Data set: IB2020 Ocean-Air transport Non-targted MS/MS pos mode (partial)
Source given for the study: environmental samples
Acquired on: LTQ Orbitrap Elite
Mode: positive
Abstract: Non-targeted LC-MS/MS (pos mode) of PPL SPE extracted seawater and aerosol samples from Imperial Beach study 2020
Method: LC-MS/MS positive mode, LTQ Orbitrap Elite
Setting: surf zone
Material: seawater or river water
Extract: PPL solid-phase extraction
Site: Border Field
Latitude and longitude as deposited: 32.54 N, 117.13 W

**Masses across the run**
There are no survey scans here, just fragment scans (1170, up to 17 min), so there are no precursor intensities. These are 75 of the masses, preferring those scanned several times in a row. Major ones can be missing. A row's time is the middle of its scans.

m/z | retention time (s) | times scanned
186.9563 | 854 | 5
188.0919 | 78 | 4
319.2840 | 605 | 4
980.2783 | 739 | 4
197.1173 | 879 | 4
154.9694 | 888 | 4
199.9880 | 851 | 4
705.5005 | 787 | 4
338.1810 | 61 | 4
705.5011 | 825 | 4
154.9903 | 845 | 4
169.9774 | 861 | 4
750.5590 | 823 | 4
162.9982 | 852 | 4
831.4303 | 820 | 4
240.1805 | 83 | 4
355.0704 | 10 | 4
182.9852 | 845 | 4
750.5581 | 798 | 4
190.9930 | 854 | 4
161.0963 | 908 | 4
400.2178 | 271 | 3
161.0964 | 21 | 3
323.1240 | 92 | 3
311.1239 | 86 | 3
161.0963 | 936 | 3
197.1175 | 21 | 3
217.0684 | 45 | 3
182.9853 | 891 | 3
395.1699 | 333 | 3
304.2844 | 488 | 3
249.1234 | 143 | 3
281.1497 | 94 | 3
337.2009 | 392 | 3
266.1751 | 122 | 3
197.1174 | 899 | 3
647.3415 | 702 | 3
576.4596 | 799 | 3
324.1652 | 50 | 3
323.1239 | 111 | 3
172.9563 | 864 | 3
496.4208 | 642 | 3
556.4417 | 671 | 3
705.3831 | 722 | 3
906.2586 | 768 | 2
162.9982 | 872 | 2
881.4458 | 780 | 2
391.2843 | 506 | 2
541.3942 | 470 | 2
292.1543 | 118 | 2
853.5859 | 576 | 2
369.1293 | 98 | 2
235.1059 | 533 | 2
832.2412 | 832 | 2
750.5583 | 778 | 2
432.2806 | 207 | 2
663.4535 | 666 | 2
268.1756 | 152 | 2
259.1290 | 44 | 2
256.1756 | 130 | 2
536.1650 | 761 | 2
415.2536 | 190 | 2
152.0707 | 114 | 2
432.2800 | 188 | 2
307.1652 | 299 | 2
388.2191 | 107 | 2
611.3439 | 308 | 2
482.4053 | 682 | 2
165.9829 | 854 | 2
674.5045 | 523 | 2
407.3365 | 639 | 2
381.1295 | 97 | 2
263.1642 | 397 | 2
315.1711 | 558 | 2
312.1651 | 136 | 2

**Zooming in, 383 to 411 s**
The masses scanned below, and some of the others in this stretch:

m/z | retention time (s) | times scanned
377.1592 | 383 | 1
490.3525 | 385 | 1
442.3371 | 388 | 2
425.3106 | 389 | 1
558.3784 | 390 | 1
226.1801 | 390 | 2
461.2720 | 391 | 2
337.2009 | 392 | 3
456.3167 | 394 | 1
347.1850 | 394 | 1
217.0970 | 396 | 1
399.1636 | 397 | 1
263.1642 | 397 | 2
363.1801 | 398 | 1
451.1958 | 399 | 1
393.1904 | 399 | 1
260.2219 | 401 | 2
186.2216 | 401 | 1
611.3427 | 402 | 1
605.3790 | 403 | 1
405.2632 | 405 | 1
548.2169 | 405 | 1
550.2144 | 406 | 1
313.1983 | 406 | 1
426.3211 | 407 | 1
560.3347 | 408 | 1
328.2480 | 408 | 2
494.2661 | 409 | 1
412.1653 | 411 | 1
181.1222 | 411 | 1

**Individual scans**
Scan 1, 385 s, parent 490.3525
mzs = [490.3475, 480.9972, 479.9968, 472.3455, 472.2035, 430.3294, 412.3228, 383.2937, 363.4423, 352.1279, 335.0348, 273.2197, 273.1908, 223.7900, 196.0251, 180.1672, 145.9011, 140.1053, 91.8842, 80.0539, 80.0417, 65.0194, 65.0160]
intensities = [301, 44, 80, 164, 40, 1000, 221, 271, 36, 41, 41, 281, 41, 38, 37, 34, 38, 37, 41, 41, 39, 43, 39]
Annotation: Ion formula probably C29H48NO5+. This spectrum alone may not be enough to confirm it.
Peak formulas, by exact mass: 490.3475: precursor; 430.3294: C27H44NO3+ (C2H4O2 lost); 383.2937: C26H39O2+; 273.2197: C19H29O+
Structure candidates for C29H47NO5 [M+H]+, most likely first: CC(=O)OC1CC(CO)CNC12OC1CC3C4CCC5CC(O)CCC5(C)C4CCC3(C)C1C2C (in silico) 0.11; other 0.89

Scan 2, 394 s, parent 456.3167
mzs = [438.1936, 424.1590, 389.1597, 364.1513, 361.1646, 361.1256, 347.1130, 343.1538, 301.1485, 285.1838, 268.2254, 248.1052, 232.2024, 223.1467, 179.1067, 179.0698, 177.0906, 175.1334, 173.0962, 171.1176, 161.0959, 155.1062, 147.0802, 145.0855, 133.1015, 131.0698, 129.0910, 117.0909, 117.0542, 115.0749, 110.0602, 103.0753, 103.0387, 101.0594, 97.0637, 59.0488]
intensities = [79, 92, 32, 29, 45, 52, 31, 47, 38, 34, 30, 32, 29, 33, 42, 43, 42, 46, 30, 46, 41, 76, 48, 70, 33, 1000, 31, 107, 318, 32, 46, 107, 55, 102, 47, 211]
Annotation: Ion C21H46NO9+, likely [M+NH4]+ of C21H42O9; structure open. A better scan would help confirm this.
Peak formulas, by exact mass: 179.1067: C11H15O2+; 179.0698: C10H11O3+; 177.0906: C11H13O2+; 161.0959: C11H13O+; 155.1062: C9H15O2+; 147.0802: C10H11O+; 145.0855: C7H13O3+; 131.0698: C6H11O3+; 117.0909: C6H13O2+; 117.0542: C5H9O3+; 103.0753: C5H11O2+; 103.0387: C4H7O3+; 101.0594: C5H9O2+; 97.0637: C6H9O+; 59.0488: C3H7O+
Structure candidates for C21H42O9 [M+NH4]+, most likely first: CC(O)COC(C)COC(C)COC(C)COC(C)COC(C)COC(C)C(=O)O (in silico) 0.14; CC(O)COC(C)COC(C)COC(C)COC(C)COC(C)COCCC(=O)O 0.04; other 0.82

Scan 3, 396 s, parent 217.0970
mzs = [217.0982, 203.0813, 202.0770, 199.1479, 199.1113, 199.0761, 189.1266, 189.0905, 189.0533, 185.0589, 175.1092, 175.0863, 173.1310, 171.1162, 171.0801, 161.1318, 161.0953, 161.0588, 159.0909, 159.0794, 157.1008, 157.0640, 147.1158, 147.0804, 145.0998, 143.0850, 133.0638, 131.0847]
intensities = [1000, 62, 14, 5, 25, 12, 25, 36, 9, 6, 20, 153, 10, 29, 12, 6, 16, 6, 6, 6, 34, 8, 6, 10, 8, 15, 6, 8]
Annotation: Formula candidates: C12H13N2O2+, score 0.72. Under C12H13N2O2+: fragment formulas: 203.0813 C11H11N2O2+, 175.0863 C10H11N2O+, 161.0953 C11H13O+, 161.0588 C10H9O2+, 159.0794 C11H11O+, 157.0640 C11H9O+, 147.0804 C10H11O+, 145.0998 C11H13+, 143.0850 C11H11+, 131.0847 C10H11+. Mass differences fit C2H2O to 175.0863.

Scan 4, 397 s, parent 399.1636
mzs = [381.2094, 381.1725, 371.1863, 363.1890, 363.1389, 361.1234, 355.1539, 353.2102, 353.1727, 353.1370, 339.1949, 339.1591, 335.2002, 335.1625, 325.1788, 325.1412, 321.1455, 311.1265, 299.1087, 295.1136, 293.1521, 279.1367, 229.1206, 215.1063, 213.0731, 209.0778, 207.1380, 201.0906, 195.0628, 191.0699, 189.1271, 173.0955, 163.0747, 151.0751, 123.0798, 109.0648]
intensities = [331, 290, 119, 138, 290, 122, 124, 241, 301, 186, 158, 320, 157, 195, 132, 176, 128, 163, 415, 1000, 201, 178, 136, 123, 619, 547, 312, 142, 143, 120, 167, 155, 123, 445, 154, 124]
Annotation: Fragments with one fitting formula: 151.0751 C9H11O2+, 123.0798 C8H11O+, 109.0648 C7H9O+.

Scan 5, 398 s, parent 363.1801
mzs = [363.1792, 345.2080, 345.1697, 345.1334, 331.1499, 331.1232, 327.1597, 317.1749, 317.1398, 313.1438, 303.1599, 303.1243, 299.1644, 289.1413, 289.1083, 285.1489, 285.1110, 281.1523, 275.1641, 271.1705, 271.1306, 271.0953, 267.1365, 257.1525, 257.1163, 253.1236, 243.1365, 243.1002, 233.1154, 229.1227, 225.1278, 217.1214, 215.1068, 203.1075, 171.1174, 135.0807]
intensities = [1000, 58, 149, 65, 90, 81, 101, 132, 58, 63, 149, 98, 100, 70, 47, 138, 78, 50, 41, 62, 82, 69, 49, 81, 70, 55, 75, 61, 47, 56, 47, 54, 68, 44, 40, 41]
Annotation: Ion C20H27O6+, likely [M+H]+ of C20H26O6; structure open.

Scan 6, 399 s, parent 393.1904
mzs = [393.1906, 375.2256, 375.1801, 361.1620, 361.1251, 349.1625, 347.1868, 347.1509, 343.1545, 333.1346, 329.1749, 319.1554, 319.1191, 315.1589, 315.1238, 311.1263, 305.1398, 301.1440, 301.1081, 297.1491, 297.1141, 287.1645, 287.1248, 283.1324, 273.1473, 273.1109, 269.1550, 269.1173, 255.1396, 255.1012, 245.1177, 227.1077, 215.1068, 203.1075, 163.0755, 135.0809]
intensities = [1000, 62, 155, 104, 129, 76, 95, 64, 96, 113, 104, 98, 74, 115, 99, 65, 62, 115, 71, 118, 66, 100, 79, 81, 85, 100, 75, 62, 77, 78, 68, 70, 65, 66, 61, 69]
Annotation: Ion C21H29O7+, likely [M+H]+ of C21H28O7; structure open.

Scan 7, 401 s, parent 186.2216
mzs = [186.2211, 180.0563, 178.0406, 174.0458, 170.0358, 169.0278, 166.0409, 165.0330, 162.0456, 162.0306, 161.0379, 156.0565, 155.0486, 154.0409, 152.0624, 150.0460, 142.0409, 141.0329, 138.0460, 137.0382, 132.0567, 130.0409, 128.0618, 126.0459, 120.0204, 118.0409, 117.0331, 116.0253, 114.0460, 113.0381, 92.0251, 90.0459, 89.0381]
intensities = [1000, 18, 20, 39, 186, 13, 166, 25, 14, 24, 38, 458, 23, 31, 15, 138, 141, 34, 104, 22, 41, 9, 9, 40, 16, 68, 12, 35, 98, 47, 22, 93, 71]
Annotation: No annotation.

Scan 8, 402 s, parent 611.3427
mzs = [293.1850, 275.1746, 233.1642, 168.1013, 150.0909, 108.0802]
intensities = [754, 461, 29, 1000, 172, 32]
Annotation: The ion is C33H47N4O7+. Class: Tetrapyrroles and derivatives. A better scan would help confirm this.
Peak formulas, by exact mass: 293.1850: C16H25N2O3+; 275.1746: C16H23N2O2+; 168.1013: C9H14NO2+; 150.0909: C9H12NO+

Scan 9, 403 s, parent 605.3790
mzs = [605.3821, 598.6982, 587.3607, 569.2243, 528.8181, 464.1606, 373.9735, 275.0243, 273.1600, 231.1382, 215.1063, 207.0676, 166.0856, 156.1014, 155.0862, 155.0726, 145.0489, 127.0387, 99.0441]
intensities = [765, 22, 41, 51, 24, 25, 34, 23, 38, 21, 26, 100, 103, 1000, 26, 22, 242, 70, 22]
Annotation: Fragments with one fitting formula: 156.1014 C8H14NO2+, 145.0489 C6H9O4+, 127.0387 C6H7O3+.

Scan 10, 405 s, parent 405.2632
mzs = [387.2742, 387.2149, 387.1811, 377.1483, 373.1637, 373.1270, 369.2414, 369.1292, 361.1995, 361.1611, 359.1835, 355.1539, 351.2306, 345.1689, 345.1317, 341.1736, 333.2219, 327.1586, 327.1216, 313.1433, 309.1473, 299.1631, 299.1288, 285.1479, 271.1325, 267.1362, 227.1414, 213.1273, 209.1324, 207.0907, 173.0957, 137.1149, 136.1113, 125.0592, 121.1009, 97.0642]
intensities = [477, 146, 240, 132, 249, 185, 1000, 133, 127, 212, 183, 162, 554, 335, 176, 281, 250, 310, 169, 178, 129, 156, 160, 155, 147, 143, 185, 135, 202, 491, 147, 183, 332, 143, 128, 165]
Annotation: Ion C24H37O5+, likely [M+H]+ of C24H36O5; structure open.

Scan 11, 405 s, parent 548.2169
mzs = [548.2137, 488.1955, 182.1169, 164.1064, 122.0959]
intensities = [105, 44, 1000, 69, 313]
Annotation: Formula candidates: C24H40NO9P2+, score 0.54; C20H38NO16+, score 0.18. Top candidate: [M+H]+ of C24H39NO9P2. Under C24H40NO9P2+: fragment formulas: 488.1955 C22H36NO7P2+, 182.1169 C10H16NO2+, 164.1064 C10H14NO+, 122.0959 C8H12N+.

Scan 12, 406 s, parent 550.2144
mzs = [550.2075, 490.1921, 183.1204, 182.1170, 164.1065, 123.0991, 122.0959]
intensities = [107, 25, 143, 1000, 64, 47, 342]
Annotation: Fragments with one fitting formula: 164.1065 C10H14NO+, 122.0959 C8H12N+.

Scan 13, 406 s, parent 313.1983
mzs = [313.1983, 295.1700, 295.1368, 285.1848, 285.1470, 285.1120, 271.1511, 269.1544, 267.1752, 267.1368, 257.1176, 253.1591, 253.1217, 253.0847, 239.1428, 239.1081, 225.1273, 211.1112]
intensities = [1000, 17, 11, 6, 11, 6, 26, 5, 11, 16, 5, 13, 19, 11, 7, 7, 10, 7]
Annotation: The ion is C15H30NaO5+. A better scan would help confirm this.

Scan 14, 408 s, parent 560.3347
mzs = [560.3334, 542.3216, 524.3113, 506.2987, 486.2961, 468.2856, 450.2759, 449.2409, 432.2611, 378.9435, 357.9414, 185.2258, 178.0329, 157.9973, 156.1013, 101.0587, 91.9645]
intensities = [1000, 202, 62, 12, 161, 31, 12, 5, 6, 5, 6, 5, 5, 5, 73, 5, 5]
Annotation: Formula candidates: C28H51NO8P+, score 0.70; C33H47NNaO5+, score 0.21. Top candidate: [M+H]+ of C28H50NO8P. Under C28H51NO8P+: peaks explained: 542.3216 C28H49NO7P+, 524.3113 C28H47NO6P+, 486.2961 C25H45NO6P+, 468.2856 C25H43NO5P+, 450.2759 C25H41NO4P+, 156.1013 C8H14NO2+. Mass differences fit H2O to 542.3216, 2 H2O to 524.3113.

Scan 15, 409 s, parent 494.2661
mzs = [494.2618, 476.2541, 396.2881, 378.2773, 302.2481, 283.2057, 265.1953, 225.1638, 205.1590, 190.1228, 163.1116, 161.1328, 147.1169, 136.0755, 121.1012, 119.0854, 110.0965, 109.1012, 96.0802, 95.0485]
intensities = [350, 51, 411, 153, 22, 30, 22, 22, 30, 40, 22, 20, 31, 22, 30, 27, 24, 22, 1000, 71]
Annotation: Mass differences fit H3PO4 to 396.2881. Fragments with one fitting formula: 96.0802 C6H10N+, 95.0485 C6H7O+.

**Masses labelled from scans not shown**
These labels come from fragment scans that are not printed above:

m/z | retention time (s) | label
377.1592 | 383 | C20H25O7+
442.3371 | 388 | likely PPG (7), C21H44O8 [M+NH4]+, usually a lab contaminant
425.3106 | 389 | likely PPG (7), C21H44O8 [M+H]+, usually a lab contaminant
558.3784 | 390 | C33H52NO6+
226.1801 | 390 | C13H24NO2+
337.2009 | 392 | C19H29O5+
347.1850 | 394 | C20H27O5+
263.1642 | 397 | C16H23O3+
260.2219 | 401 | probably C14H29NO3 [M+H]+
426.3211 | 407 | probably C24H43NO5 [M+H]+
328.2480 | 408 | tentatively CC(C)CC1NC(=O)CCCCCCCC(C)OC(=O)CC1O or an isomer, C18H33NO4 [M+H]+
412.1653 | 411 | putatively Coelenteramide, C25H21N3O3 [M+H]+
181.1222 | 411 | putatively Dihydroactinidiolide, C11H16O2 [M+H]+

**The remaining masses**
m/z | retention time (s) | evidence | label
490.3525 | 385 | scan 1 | tentatively C29H48NO5+
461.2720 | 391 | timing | probably [M+Na]+ of the molecule that gives 456.3167 (C21H42O9)
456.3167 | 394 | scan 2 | probably C21H42O9 [M+NH4]+
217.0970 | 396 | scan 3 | unlabelled
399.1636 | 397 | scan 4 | unlabelled
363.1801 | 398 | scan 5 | probably C20H26O6 [M+H]+
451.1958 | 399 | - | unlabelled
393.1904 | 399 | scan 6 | probably C21H28O7 [M+H]+
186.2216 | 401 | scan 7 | unlabelled
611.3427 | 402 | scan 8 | probably C33H47N4O7+
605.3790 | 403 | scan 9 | unlabelled
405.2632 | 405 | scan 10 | probably C24H36O5 [M+H]+
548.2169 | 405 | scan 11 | unlabelled
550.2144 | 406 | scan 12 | unlabelled
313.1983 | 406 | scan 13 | probably C15H30NaO5+
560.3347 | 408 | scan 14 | unlabelled
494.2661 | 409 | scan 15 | unlabelled

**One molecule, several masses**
- At 394 s, 2 masses probably come from one molecule, C21H42O9: 456.3167 [M+NH4]+ and 461.2720 [M+Na]+.